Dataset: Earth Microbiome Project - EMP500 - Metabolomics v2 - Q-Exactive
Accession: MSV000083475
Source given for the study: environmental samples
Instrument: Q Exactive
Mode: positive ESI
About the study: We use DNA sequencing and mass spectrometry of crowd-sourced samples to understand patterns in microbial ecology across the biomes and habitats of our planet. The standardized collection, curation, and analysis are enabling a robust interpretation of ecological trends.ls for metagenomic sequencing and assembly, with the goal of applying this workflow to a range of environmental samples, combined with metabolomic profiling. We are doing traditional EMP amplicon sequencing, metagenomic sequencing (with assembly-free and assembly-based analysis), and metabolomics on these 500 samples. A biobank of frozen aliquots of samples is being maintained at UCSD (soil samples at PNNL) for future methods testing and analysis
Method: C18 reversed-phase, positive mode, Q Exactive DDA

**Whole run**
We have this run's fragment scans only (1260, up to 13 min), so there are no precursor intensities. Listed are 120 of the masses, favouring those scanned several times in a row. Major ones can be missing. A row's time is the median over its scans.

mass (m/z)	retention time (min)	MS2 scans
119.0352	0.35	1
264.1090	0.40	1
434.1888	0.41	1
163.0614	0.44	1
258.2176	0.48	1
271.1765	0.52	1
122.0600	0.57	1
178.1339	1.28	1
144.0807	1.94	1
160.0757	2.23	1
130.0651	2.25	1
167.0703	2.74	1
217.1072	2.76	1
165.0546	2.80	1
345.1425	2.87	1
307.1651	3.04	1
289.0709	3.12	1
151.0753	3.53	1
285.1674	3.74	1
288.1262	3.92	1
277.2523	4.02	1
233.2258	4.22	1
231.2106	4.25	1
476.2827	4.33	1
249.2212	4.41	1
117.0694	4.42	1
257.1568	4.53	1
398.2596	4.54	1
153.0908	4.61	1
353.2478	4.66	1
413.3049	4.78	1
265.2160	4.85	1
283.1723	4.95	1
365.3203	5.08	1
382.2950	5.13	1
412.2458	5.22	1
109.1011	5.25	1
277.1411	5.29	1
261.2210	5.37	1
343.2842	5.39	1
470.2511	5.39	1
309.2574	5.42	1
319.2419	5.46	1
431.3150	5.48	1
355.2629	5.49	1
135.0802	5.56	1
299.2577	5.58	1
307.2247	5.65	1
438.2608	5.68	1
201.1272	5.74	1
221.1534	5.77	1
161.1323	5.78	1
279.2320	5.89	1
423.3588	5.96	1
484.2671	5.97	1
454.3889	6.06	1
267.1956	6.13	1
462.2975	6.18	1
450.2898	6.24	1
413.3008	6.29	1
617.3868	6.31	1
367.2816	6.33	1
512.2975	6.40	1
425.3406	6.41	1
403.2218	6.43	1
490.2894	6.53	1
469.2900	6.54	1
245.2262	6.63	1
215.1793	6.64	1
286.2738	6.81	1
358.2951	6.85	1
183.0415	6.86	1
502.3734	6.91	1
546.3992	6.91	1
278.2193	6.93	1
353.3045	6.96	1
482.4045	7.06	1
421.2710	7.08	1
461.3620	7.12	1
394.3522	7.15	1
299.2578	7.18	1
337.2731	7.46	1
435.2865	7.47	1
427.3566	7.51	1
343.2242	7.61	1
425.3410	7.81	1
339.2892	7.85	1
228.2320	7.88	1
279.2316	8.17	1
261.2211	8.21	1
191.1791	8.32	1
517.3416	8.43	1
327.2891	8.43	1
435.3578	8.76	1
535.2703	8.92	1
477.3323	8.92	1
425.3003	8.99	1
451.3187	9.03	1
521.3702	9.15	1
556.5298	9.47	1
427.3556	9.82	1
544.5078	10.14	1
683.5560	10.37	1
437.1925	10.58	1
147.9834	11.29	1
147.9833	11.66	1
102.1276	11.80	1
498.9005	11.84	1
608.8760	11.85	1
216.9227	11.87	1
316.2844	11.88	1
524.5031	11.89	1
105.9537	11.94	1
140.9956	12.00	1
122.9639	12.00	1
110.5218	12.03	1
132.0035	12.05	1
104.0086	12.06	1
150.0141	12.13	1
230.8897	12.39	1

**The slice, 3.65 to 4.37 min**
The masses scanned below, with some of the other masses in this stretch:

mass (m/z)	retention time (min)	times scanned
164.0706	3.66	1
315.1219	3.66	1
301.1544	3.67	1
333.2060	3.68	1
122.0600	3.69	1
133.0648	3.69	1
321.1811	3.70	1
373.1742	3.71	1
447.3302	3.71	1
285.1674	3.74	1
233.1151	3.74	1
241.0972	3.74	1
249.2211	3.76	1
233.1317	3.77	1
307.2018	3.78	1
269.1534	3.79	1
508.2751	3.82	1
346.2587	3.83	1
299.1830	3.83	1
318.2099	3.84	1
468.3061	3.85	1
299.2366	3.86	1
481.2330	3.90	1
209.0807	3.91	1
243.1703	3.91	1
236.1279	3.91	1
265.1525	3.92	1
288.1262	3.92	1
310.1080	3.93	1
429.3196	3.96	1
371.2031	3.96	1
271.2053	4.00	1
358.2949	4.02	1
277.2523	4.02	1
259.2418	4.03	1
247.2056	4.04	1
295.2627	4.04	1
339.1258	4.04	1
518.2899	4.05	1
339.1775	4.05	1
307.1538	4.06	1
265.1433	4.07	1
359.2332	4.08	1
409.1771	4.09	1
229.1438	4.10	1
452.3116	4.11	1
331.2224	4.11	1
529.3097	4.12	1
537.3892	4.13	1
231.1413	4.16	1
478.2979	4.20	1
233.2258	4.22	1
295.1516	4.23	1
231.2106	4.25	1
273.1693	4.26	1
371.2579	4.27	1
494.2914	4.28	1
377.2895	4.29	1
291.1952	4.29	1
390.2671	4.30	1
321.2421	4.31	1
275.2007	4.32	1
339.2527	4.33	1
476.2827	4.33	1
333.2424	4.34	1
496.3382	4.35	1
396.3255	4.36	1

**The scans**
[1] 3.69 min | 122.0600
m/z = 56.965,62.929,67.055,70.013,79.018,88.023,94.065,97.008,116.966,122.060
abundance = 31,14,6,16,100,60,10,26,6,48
Losses from the precursor: CO to 94.065. Tentative composition C7H8NO+.

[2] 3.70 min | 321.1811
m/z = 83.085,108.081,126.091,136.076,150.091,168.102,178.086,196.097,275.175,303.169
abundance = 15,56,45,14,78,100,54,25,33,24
Likely formula C17H24N2O4 ([M+H]+, ion C17H25N2O4+).

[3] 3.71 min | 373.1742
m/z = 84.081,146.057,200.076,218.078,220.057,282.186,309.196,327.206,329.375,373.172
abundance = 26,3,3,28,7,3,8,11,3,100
Tentative composition C18H26N2NaO5+. This scan alone may not settle the call.

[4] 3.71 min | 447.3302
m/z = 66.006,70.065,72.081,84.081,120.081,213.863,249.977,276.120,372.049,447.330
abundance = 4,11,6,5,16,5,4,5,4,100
Fragments with one fitting formula: 120.081 C8H10N+, 84.081 C5H10N+, 72.081 C4H10N+, 70.065 C4H8N+. Often a marker: 120.081 (phenylalanine immonium), 84.081 (lysine or pipecolate immonium), 70.065 (proline immonium); isomers are possible.

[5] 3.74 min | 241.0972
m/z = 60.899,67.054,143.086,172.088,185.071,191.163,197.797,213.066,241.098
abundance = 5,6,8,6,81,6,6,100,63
Losses from the precursor: C2H4 to 213.066. Likely CCOC(=O)c1cc2c(cn1)[nH]c1ccccc12 (C14H12N2O2, [M+H]+). Class: Indoles and derivatives.
Structure candidates for C14H12N2O2 [M+H]+, most likely first:
  CCOC(=O)c1cc2c(cn1)[nH]c1ccccc12, p=0.81
  none of these, p=0.19

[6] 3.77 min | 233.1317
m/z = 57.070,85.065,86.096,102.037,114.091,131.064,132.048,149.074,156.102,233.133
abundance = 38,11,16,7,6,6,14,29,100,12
Composition C10H21N2O2S+; not identified further. Class: Carboxylic acids and derivatives.

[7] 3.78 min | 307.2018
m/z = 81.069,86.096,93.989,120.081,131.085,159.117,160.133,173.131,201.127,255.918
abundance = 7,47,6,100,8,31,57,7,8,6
Likely formula C17H26N2O3 ([M+H]+, ion C17H27N2O3+).
Structure candidates for C17H26N2O3 [M+H]+, most likely first:
  CCOC(=O)C(CC(C)C)NC(=O)C(N)Cc1ccccc1 (in silico), p=0.20
  none of these, p=0.80

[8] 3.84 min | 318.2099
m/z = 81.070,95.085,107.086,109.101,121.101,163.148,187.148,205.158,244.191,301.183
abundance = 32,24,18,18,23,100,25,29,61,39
Composition C16H32NO3S+; not identified further.

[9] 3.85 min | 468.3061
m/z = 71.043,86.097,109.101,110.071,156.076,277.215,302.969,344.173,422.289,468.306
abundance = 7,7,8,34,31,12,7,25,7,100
Tentative composition C24H42N3O6+.
Structure candidates for C24H41N3O6 [M+H]+, most likely first:
  CCCCCCCCC1OOC(CCCCCCCC(=O)NC(Cc2cnc[nH]2)C(=O)O)O1 (in silico), p=0.11
  none of these, p=0.89

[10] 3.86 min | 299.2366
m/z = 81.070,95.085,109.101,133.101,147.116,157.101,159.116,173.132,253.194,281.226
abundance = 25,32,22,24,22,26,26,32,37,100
Composition C21H31O+; not identified further.
Structure candidates for C21H32O2 [M+H-H2O]+, most likely first:
  5beta-pregnan-3,20-dione, CC(=O)C1CCC2C3CCC4CC(=O)CCC4(C)C3CCC12C, p=0.29
  C=C1CCC2C3CCC4CC(C)(O)CCC4(C=O)C3CCC12C, p=0.04
  none of these, p=0.67

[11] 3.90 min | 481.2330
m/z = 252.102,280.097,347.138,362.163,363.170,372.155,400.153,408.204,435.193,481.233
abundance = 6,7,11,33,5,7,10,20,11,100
Ranked ion formulas (unconfirmed): C27H33N2O6+, score 0.72. Top candidate: [M+H]+ of C27H32N2O6.

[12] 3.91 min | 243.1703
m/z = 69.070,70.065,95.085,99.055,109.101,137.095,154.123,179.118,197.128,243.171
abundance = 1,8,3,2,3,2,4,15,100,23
Likely formula C12H22N2O3 ([M+H]+, ion C12H23N2O3+).
Structure candidates for C12H22N2O3 [M+H]+, most likely first:
  ethyl 6-(5-methyl-2-oxoimidazolidin-4-yl)hexanoate, CCOC(=O)CCCCCC1NC(=O)NC1C (in silico), p=0.16
  none of these, p=0.84

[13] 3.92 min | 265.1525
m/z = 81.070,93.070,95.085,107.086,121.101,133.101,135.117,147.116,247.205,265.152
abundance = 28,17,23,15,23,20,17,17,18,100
Elutes with scan 12, and together they fit one molecule, C12H22N2O3, as [M+H]+ there and [M+Na]+ here. Going by this scan only: Fragments with one fitting formula: 147.116 C11H15+, 133.101 C10H13+, 121.101 C9H13+, 95.085 C7H11+, 81.070 C6H9+.

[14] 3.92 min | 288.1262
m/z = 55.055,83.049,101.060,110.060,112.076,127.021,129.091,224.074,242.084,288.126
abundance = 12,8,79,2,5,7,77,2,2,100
Formula only (level 4): C13H21NO4S, [M+H]+.

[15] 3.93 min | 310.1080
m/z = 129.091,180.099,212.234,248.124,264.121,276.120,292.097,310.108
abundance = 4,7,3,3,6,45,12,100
Appears at about the same time as scan 14, and the two masses fit one molecule, C13H21NO4S, as [M+H]+ there and [M+Na]+ here. Without that clue: Losses from the precursor: H2O to 292.097. Tentative composition C18H16NO4+. This scan alone may not settle the call.

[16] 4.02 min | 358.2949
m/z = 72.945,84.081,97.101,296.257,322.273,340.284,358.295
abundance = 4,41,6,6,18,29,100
Composition C20H40NO4+; not identified further.

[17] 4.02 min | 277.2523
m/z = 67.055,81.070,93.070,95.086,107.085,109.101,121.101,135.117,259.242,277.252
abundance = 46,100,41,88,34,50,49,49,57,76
Composition C19H33O+; not identified further.

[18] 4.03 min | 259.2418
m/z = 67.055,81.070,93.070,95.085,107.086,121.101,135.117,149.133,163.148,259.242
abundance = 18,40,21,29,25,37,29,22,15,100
Composition C19H31+; not identified further.

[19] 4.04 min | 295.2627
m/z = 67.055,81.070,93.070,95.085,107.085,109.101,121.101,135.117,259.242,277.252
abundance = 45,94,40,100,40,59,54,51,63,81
Composition C19H35O2+; not identified further. Class: Fatty Acyls.

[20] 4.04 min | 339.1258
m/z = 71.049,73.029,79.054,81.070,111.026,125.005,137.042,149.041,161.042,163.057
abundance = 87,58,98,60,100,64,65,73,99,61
Tentative composition C17H23O5S+.

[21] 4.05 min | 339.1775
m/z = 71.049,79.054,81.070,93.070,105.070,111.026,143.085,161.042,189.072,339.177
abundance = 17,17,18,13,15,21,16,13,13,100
Likely formula C16H28O6 ([M+Na]+, ion C16H28NaO6+). This scan alone may not settle the call.

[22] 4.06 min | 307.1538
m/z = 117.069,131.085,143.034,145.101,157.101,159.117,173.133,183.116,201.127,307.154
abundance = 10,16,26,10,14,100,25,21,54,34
Composition C17H23O5+; not identified further. Class: Prenol lipids.

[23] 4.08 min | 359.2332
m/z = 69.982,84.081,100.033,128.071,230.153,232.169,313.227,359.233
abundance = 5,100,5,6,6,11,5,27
Composition C21H31N2O3+; not identified further.

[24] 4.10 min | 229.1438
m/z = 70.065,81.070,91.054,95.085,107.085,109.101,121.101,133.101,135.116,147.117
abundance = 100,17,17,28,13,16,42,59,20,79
Fragments with one fitting formula: 135.116 C10H15+, 121.101 C9H13+, 95.085 C7H11+, 81.070 C6H9+, 70.065 C4H8N+. Often a marker: 70.065 (proline immonium); isomers are possible.

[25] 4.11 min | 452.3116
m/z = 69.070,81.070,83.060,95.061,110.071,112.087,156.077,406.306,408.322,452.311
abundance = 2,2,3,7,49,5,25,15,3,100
Likely formula C24H41N3O5 ([M+H]+, ion C24H42N3O5+). Class: Carboxylic acids and derivatives.
Structure candidates for C24H41N3O5 [M+H]+, most likely first:
  O=C(O)CCCCCCCCCCCCCCCCC(=O)NC(Cc1cnc[nH]1)C(=O)O (in silico), p=0.09
  O=C(CCCCCCCC1OC1CCCCCCCCO)NC(Cc1cnc[nH]1)C(=O)O (in silico), p=0.05
  none of these, p=0.86

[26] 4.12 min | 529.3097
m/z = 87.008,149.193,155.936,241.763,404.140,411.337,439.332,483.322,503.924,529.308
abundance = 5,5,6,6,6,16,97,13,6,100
Fragments with one fitting formula: 87.008 C3H3O3+. Ranked ion formulas (unconfirmed): C30H45N2O4S+, score 0.11.

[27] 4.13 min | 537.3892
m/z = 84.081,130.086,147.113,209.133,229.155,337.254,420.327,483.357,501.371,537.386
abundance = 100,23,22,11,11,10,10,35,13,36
Level 3: C30H52N2O6 | [M+H]+ | Lys-CA or isomer | CC(CCC(=O)NC(CCCCN)C(=O)O)C1CCC2C3C(O)CC4CC(O)CCC4(C)C3CC(O)C12C The isomer Lys-bMCA (CC(CCC(=O)NC(CCCCN)C(=O)O)C1CCC2C3C(O)C(O)C4CC(O)CCC4(C)C3CCC12C) fits about as well.

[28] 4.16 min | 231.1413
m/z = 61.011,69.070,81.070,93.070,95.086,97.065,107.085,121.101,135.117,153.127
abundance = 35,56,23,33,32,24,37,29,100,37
Composition C12H23O2S+; not identified further.

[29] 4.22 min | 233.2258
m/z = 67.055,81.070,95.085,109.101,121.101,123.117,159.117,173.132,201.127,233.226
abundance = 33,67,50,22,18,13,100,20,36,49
Tentative composition C17H29+. This spectrum alone may not be enough to confirm it.

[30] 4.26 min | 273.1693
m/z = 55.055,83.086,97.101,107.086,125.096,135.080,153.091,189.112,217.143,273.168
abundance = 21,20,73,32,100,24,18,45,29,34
Likely formula C14H24O5 ([M+H]+, ion C14H25O5+).

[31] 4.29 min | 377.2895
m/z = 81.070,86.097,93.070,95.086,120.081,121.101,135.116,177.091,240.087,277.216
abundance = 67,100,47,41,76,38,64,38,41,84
Fragments with one fitting formula: 135.116 C10H15+, 120.081 C8H10N+, 93.070 C7H9+, 86.097 C5H12N+, 81.070 C6H9+. Often a marker: 120.081 (phenylalanine immonium), 86.097 (leucine or isoleucine immonium); isomers are possible.

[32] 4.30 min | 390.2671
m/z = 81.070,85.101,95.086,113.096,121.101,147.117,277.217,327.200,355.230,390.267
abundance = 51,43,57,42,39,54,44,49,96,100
Losses from the precursor: H2O + NH3 to 355.230. Fragments with one fitting formula: 147.117 C11H15+, 113.096 C7H13O+, 95.086 C7H11+, 85.101 C6H13+, 81.070 C6H9+. Ranked ion formulas (unconfirmed): C20H40NO4S+, score 0.80. Top candidate: [M+H]+ of C20H39NO4S.

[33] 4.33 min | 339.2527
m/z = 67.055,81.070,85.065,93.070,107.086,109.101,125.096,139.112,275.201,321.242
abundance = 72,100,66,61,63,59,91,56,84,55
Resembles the [M+H-H2O]+ spectrum of FA 18:2;O3 (m/z 311.2217); the precursor differs by +C2H4. 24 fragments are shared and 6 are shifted. That gives C20H35O4+. Treat the relationship as a lead only.

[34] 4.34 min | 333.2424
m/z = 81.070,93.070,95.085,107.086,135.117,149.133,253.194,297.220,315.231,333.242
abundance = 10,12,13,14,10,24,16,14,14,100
C21H32O3, [M+H]+: Alfaxalone or an isomer (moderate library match). C1(C(C)=O)CCC2C3CCC4CC(O)CCC4(C)C3C(=O)CC12C. (Lipids and lipid-like molecules / Steroids and steroid derivatives)

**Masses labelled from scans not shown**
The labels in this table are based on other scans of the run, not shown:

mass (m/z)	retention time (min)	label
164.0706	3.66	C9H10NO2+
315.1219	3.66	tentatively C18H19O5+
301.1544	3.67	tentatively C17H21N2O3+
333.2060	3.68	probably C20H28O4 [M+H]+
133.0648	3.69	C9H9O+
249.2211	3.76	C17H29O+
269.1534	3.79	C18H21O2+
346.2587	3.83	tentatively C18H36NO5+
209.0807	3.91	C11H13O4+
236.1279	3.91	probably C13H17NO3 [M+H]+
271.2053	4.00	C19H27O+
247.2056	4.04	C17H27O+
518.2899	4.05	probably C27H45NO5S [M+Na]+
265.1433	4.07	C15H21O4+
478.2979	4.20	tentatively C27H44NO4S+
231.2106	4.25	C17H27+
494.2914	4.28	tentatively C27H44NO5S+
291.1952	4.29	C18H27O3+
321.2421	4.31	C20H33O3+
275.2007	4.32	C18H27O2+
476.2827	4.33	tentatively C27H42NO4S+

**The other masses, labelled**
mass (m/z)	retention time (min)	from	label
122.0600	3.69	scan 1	tentatively C7H8NO+
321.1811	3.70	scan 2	probably C17H24N2O4 [M+H]+
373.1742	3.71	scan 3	tentatively C18H26N2NaO5+
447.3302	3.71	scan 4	not assigned
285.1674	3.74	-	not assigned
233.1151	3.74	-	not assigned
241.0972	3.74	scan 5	likely CCOC(=O)c1cc2c(cn1)[nH]c1ccccc12, C14H12N2O2 [M+H]+
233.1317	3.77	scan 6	C10H21N2O2S+
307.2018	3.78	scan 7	probably C17H26N2O3 [M+H]+
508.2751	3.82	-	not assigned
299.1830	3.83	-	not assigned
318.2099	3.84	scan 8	C16H32NO3S+
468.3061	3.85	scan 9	tentatively C24H42N3O6+
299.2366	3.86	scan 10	C21H31O+
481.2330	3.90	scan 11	not assigned
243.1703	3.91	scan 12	probably C12H22N2O3 [M+H]+
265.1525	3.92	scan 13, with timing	probably [M+Na]+ of the molecule that gives 243.1703 (C12H22N2O3)
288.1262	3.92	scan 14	probably C13H21NO4S [M+H]+
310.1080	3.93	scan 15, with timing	tentatively C18H16NO4+, though it may just be [M+Na]+ of the molecule that gives 288.1262 (C13H21NO4S)
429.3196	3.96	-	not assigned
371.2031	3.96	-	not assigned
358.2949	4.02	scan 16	C20H40NO4+
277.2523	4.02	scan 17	C19H33O+
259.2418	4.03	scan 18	C19H31+
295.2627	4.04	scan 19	C19H35O2+
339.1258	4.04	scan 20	tentatively C17H23O5S+
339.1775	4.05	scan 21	probably C16H28O6 [M+Na]+
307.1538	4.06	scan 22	C17H23O5+
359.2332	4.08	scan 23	C21H31N2O3+
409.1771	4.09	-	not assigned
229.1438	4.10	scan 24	not assigned
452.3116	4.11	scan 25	probably C24H41N3O5 [M+H]+
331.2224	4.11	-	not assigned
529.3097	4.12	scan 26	not assigned
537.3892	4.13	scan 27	tentatively Lys-CA or an isomer, C30H52N2O6 [M+H]+
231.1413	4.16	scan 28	C12H23O2S+
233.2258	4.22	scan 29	tentatively C17H29+
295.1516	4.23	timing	probably [M+Na]+ of the molecule that gives 273.1693 (C14H24O5)
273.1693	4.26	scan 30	probably C14H24O5 [M+H]+
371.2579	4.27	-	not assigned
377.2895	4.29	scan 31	not assigned
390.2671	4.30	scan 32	not assigned
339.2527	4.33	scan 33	C20H35O4+
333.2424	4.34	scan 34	tentatively Alfaxalone or an isomer, C21H32O3 [M+H]+
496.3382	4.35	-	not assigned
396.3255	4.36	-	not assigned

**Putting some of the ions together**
- At 3.91 min, 2 masses probably come from one molecule, C12H22N2O3: 243.1703 [M+H]+ and 265.1525 [M+Na]+.
- At 4.26 min, 2 masses probably come from one molecule, C14H24O5: 273.1693 [M+H]+ and 295.1516 [M+Na]+.